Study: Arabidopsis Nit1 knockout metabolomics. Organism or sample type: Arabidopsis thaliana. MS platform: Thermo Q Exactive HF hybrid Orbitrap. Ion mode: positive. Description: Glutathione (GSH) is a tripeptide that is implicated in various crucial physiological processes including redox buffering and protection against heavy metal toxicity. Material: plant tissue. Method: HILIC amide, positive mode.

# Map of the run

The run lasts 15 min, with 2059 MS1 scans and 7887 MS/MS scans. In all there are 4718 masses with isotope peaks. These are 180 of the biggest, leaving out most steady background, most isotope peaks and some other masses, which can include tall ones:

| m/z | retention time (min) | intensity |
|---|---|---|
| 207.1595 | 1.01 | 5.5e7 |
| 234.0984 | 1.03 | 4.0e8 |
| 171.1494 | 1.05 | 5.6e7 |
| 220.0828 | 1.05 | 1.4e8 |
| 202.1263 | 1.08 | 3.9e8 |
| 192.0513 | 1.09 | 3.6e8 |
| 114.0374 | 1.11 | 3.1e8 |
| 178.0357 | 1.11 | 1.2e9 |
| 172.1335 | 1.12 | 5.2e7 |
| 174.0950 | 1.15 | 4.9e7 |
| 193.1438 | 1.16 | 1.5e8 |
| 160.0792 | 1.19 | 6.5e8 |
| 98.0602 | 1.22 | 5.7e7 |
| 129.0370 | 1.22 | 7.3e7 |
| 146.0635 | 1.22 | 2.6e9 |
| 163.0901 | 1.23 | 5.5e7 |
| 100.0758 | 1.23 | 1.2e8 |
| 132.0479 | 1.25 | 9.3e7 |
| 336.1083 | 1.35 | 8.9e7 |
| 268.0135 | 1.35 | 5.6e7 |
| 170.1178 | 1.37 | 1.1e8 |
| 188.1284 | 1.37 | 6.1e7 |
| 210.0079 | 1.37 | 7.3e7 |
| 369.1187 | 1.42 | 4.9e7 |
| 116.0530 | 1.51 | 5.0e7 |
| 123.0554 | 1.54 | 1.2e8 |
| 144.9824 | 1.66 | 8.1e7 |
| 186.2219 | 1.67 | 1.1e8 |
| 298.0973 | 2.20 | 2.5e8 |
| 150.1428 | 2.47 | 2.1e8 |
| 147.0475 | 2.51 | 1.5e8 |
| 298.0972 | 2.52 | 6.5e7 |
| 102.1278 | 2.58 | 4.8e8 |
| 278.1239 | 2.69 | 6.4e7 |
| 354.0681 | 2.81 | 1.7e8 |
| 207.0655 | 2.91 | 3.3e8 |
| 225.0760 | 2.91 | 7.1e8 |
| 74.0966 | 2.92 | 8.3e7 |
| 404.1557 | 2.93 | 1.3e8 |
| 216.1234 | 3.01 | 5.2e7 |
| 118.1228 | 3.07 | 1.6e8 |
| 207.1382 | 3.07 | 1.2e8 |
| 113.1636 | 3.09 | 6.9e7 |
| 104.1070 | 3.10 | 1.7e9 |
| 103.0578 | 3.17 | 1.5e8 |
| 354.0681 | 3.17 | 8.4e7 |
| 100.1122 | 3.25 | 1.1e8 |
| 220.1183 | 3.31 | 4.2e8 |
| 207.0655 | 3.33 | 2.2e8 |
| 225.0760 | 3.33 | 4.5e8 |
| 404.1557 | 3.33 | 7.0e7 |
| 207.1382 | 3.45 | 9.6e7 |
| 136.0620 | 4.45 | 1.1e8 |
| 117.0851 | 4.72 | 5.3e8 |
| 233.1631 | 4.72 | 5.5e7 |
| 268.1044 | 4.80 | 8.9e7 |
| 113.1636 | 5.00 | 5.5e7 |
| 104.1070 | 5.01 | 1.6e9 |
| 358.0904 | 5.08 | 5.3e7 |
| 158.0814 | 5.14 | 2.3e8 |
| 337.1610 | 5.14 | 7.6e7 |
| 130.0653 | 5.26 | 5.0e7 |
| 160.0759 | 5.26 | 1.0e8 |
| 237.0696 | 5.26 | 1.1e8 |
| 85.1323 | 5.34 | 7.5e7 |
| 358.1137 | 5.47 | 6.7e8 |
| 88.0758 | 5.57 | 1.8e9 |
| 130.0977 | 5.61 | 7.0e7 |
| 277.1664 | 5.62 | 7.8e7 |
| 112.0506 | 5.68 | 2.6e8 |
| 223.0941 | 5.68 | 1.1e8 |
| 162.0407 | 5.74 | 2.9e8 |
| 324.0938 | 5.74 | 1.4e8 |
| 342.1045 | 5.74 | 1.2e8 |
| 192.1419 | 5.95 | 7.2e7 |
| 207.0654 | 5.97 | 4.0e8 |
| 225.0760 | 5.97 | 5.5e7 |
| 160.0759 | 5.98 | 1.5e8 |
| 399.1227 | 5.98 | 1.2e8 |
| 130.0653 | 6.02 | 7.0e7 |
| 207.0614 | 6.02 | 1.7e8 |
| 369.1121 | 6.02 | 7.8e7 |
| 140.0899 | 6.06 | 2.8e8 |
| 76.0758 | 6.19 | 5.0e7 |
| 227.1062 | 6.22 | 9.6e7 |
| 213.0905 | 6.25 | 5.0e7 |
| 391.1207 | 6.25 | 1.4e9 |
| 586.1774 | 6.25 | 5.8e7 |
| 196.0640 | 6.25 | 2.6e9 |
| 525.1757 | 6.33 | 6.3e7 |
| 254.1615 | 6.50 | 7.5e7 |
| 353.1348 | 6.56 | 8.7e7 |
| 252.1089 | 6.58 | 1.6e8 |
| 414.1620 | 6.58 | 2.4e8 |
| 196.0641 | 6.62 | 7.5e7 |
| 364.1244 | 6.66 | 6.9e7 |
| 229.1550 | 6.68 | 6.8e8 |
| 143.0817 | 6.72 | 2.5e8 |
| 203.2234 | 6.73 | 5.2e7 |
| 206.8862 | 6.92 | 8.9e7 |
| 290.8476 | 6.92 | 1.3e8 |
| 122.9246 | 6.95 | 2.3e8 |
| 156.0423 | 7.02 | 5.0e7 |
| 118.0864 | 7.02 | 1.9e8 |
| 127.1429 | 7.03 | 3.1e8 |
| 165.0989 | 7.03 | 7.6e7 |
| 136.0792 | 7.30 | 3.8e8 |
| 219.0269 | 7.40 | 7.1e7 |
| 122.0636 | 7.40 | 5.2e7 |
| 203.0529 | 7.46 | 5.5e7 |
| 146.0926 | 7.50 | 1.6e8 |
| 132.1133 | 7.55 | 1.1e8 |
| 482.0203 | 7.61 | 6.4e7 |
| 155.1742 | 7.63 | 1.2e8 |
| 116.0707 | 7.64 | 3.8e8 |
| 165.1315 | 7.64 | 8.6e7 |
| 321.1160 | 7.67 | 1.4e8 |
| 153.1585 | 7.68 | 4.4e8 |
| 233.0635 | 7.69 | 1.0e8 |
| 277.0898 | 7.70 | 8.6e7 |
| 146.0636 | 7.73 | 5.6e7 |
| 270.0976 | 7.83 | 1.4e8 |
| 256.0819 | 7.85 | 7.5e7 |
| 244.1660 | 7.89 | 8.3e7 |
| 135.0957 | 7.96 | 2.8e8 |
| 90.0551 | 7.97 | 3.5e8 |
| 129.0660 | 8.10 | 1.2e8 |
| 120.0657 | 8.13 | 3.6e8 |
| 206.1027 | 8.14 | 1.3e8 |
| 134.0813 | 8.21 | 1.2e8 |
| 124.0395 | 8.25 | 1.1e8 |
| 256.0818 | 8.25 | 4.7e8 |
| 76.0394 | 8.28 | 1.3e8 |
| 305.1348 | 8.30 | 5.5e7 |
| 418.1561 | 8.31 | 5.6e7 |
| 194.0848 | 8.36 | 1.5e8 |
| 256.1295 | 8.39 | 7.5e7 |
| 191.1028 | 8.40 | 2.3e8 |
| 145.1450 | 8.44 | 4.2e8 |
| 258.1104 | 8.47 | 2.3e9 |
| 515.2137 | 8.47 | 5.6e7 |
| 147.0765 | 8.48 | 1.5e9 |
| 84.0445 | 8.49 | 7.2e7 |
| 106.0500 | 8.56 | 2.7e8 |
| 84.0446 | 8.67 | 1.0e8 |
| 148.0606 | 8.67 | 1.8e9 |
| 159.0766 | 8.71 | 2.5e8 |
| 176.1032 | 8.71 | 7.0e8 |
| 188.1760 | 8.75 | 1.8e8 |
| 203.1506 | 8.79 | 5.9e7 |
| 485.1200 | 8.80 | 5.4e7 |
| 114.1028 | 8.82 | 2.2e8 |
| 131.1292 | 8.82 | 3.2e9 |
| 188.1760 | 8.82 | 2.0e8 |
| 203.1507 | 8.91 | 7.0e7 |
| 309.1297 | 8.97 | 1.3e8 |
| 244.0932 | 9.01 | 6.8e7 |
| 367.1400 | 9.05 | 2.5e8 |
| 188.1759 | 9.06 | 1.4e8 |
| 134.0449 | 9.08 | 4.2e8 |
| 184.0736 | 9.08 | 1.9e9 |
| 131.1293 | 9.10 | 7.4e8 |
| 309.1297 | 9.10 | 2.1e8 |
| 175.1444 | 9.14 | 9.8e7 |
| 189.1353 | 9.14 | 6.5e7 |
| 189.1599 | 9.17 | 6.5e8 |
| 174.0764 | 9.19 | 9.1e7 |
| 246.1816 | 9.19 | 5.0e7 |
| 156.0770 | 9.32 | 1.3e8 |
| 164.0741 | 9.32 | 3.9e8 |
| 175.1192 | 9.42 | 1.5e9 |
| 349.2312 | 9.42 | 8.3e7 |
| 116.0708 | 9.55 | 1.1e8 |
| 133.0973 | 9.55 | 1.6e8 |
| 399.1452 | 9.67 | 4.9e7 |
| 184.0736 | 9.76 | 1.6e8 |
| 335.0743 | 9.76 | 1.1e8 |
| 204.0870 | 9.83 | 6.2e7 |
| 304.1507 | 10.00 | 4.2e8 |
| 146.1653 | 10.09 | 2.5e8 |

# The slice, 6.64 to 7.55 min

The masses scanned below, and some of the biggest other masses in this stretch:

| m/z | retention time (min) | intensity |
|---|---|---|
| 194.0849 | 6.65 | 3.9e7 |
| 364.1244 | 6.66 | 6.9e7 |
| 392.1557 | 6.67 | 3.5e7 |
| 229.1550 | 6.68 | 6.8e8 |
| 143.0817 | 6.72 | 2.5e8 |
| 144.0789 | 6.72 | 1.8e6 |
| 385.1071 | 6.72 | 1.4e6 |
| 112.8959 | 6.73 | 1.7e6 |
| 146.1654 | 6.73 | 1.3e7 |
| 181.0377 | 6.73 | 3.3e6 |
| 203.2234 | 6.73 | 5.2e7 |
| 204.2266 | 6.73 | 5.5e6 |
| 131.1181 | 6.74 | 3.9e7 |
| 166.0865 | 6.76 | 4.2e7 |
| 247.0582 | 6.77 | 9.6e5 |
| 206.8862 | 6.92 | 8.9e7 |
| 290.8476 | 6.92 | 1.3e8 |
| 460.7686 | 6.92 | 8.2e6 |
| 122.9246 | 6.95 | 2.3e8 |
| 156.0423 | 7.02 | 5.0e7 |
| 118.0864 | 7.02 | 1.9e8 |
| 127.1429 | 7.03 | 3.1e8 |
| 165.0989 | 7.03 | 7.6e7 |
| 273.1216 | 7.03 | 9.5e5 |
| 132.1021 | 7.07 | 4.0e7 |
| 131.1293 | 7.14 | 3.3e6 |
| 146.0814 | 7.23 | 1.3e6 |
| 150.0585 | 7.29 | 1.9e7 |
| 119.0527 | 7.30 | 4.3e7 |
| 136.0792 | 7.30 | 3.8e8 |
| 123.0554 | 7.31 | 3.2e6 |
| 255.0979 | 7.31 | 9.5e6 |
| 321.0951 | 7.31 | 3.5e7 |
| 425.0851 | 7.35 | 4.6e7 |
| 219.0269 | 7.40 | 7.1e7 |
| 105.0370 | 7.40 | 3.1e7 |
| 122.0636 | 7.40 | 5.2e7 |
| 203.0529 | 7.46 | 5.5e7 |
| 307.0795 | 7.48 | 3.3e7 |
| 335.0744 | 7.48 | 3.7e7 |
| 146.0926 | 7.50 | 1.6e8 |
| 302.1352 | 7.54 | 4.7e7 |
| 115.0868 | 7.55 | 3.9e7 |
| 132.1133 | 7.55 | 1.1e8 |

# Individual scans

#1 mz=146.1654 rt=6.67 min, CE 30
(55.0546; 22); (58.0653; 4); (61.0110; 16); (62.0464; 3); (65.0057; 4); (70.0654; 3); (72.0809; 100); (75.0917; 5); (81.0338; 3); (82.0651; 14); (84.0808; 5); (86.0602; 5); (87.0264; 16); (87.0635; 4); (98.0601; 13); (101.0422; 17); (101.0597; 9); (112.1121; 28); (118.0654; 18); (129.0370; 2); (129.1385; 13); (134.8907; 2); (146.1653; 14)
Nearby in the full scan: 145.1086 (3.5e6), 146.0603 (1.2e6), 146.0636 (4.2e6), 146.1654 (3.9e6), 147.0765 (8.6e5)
Peaks explained: 72.0809 C4H10N+, 55.0546 C4H7+. Likely spermidine, NCCCCNCCCN or a close isomer (C7H19N3, [M+H]+). (p = 0.90) Class: Organonitrogen compounds. The spectrum may be mixed.
Ranked candidates for C7H19N3 [M+H]+: spermidine, NCCCCNCCCN, p=0.45; other, p=0.55

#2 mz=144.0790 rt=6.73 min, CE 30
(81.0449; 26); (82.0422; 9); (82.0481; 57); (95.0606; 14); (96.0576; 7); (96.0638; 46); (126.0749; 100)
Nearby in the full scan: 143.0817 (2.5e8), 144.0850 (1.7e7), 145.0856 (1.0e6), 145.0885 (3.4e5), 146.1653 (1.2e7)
By mass alone: 95.0606 C5H7N2+. No confident formula. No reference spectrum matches. The spectrum may be mixed.

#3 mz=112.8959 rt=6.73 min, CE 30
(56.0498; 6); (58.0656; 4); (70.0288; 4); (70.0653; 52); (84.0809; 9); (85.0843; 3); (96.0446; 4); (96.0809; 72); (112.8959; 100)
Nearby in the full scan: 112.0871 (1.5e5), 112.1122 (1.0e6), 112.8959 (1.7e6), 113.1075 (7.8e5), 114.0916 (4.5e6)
No confident formula. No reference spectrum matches.

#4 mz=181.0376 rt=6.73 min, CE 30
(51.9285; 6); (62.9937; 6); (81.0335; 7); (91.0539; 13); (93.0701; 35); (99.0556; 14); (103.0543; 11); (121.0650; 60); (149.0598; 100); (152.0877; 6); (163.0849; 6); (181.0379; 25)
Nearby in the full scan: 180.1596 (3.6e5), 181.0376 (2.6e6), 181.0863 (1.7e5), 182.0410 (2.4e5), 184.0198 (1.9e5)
The ion is C6H10KN2O2+. Another ion of the same compound would help confirm this. Some main peaks are unassigned, so the spectrum may be mixed.

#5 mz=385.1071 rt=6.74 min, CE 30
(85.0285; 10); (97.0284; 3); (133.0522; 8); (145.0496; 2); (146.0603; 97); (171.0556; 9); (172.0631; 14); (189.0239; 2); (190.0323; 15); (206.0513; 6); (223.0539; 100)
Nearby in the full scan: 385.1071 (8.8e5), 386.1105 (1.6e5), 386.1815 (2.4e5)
Neutral losses: C6H10O5 to 223.0539. Fragments: 223.0539 C10H11N2O2S+, 190.0323 C10H8NOS+, 171.0556 C10H7N2O+, 146.0603 C9H8NO+, 85.0285 C4H5O2+. [M+H]+ of C16H20N2O7S; a weak lead is OCC1OC(SC(Cc2c[nH]c3cccc(O)c23)=NO)C(O)C(O)C1O or something close to it. (p = 0.52). Class: Organooxygen compounds.
Ranked candidates for C16H20N2O7S [M+H]+: OCC1OC(SC(Cc2c[nH]c3cccc(O)c23)=NO)C(O)C(O)C1O, p=0.41; OCC1OC(SC(Cc2c[nH]c3ccc(O)cc23)=NO)C(O)C(O)C1O (in silico), p=0.06; other, p=0.53

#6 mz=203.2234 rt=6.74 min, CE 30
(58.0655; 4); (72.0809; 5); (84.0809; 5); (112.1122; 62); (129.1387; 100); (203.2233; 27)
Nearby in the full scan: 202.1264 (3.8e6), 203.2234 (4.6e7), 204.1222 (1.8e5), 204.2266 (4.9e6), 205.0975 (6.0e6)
Assigned product ions: 129.1387 C7H17N2+, 84.0809 C5H10N+, 72.0809 C4H10N+. Ion C10H27N4+, likely [M+H]+ of C10H26N4; structure open. (p = 1.00) Class: Organonitrogen compounds.

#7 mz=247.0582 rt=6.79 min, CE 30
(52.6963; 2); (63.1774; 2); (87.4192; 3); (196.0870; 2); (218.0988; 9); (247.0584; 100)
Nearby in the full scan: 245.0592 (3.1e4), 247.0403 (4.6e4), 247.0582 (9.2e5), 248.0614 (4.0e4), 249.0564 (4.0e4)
The ion is C11H12NaO5+. Another ion of the same compound would help confirm this.

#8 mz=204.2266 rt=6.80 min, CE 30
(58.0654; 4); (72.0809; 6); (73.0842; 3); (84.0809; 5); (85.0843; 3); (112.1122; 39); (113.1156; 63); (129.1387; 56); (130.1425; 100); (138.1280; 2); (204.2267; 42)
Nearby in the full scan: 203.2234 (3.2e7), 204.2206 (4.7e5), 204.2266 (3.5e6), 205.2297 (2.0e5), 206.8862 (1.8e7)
The ion is C10H27N4+. The selected precursor is its M+1 isotope peak.

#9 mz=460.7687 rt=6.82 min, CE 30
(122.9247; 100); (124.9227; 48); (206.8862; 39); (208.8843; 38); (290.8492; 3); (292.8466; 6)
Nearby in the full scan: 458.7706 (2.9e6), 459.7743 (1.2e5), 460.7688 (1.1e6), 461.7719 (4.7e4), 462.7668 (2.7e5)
Reads as inorganic or metal-containing ion. (p = 0.80)

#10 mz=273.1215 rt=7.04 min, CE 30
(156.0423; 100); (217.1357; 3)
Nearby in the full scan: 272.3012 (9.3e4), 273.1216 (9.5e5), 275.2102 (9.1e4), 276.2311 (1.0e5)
Best ion formula, uncertain: C13H18N2NaO3+. (p = 0.54)

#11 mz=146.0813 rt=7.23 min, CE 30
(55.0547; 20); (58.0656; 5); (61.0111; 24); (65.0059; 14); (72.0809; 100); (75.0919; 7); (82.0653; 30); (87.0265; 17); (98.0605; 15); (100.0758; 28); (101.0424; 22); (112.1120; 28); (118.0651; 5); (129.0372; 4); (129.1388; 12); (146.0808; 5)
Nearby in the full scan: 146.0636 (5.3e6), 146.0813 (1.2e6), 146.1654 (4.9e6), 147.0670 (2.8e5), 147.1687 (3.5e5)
Fragments: 100.0758 C5H10NO+, 98.0605 C5H8NO+, 82.0653 C5H8N+, 72.0809 C4H10N+, 58.0656 C3H8N+, 55.0547 C4H7+. Ion C6H12NO3+, likely [M+H]+ of C6H11NO3; structure open. (p = 0.96) Class: Carboxylic acids and derivatives.

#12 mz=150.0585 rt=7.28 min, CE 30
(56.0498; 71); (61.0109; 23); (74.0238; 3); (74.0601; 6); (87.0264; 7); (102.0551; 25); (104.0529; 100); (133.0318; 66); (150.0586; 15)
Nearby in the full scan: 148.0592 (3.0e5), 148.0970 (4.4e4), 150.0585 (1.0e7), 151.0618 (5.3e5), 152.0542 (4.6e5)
Peaks explained: 133.0318 C5H9O2S+, 104.0529 C4H10NS+, 102.0551 C4H8NO2+, 87.0264 C4H7S+, 61.0109 C2H5S+, 56.0498 C3H6N+. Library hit: Methionine; C5H11NO2S; [M+H]+; CSCCC(N)C(=O)O. Belongs to Organic acids and derivatives / Carboxylic acids and derivatives.

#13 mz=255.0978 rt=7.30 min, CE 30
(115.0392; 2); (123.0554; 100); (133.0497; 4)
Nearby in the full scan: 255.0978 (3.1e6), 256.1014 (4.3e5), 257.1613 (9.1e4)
Peaks explained: 133.0497 C5H9O4+, 123.0554 C6H7N2O+, 115.0392 C5H7O3+. [M]+ of Nicotinamide riboside (C11H15N2O5); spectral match. NC(=O)c1ccc[n+](C2OC(CO)C(O)C2O)c1. Compound class: Organic oxygen compounds > Organooxygen compounds.

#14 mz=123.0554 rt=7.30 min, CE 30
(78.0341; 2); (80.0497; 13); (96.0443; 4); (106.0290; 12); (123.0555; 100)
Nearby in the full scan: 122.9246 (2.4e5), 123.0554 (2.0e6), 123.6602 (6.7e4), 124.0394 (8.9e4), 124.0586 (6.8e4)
Appears at about the same time as scan 13, which has this ion among its fragments, so it may be a piece formed before the scan. From this scan alone: Fragments: 106.0290 C6H4NO+, 96.0443 C5H6NO+, 80.0497 C5H6N+, 78.0341 C5H4N+. The ion is C6H7N2O+. (p = 1.00) Class: Pyridines and derivatives. Possibly formed in the source.

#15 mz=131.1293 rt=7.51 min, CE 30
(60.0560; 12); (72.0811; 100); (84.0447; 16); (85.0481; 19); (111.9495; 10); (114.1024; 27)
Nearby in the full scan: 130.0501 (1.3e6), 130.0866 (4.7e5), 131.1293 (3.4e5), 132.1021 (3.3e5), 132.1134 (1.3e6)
Neutral losses: NH3 to 114.1024. Fragments: 114.1024 C5H12N3+, 72.0811 C4H10N+. Likely Agmatine, N=C(N)NCCCCN or a close isomer (C5H14N4, [M+H]+). (p = 0.82). Class: Organonitrogen compounds.
Ranked candidates for C5H14N4 [M+H]+: Agmatine, N=C(N)NCCCCN, p=0.45; other, p=0.55

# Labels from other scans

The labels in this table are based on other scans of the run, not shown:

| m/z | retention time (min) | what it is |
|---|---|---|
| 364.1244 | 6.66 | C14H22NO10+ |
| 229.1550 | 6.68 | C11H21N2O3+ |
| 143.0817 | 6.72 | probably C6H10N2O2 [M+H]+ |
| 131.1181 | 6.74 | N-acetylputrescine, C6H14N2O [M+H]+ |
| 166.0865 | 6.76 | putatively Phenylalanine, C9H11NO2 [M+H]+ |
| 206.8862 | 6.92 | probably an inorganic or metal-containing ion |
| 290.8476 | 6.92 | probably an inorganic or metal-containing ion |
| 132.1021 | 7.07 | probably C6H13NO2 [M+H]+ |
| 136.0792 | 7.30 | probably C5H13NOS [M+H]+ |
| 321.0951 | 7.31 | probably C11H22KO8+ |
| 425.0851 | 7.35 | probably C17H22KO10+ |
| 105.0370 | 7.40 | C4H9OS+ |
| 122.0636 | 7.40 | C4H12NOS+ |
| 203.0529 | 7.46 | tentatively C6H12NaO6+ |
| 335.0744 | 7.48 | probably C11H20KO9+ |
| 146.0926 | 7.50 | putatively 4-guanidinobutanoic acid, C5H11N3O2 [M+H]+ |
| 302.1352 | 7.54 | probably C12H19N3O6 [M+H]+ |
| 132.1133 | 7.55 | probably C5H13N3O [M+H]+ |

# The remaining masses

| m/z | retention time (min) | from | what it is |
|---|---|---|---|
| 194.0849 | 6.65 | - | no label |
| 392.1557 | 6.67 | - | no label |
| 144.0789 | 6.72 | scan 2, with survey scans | probably an isotope peak of 143.0817 |
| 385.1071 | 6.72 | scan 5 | tentatively OCC1OC(SC(Cc2c[nH]c3cccc(O)c23)=NO)C(O)C(O)C1O or an isomer, C16H20N2O7S [M+H]+ |
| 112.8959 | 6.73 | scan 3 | no label |
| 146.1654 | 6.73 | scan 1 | likely spermidine or an isomer, C7H19N3 [M+H]+ (the spectrum may be mixed) |
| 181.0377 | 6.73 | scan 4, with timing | probably [M+K]+ of the molecule that gives 143.0817 (C6H10N2O2) |
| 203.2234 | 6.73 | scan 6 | probably C10H26N4 [M+H]+ |
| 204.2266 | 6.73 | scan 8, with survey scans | probably an isotope peak of 203.2234 |
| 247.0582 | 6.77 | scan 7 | probably C11H12NaO5+ |
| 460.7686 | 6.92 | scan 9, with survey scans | probably an isotope peak of 458.7705 |
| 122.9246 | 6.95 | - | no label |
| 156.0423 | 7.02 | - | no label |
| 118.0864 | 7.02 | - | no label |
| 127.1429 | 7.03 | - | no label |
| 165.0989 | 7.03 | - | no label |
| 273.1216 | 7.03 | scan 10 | tentatively C13H18N2NaO3+ |
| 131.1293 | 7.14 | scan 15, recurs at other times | likely Agmatine or an isomer, C5H14N4 [M+H]+ (perhaps background, or a peak's tail) |
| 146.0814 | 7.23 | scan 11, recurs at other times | probably C6H11NO3 [M+H]+ (perhaps background, or a peak's tail) |
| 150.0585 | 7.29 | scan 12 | putatively Methionine, C5H11NO2S [M+H]+ |
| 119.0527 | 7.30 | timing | probably [M+H-NH3]+ of the molecule that gives 136.0792 (C5H13NOS) |
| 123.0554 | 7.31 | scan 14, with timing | C6H7N2O+, probably an in-source fragment of the molecule that gives 255.0979 (putatively Nicotinamide riboside) |
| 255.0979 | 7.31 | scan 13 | putatively Nicotinamide riboside, C11H15N2O5 [M]+ |
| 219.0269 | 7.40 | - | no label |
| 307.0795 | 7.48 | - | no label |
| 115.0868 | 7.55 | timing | probably [M+H-NH3]+ of the molecule that gives 132.1133 (C5H13N3O) |

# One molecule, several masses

- At 6.72 min, 2 masses probably come from one molecule, C6H10N2O2: 143.0817 [M+H]+ and 181.0377 [M+K]+.
- At 7.30 min, 2 masses probably come from one molecule, C5H13NOS: 136.0792 [M+H]+ and 119.0527 [M+H-NH3]+.
- At 7.31 min, 2 masses probably come from one molecule, putatively Nicotinamide riboside (C11H15N2O5): 255.0979 [M]+ and 123.0554 fragment.
- At 7.55 min, 2 masses probably come from one molecule, C5H13N3O: 132.1133 [M+H]+ and 115.0868 [M+H-NH3]+.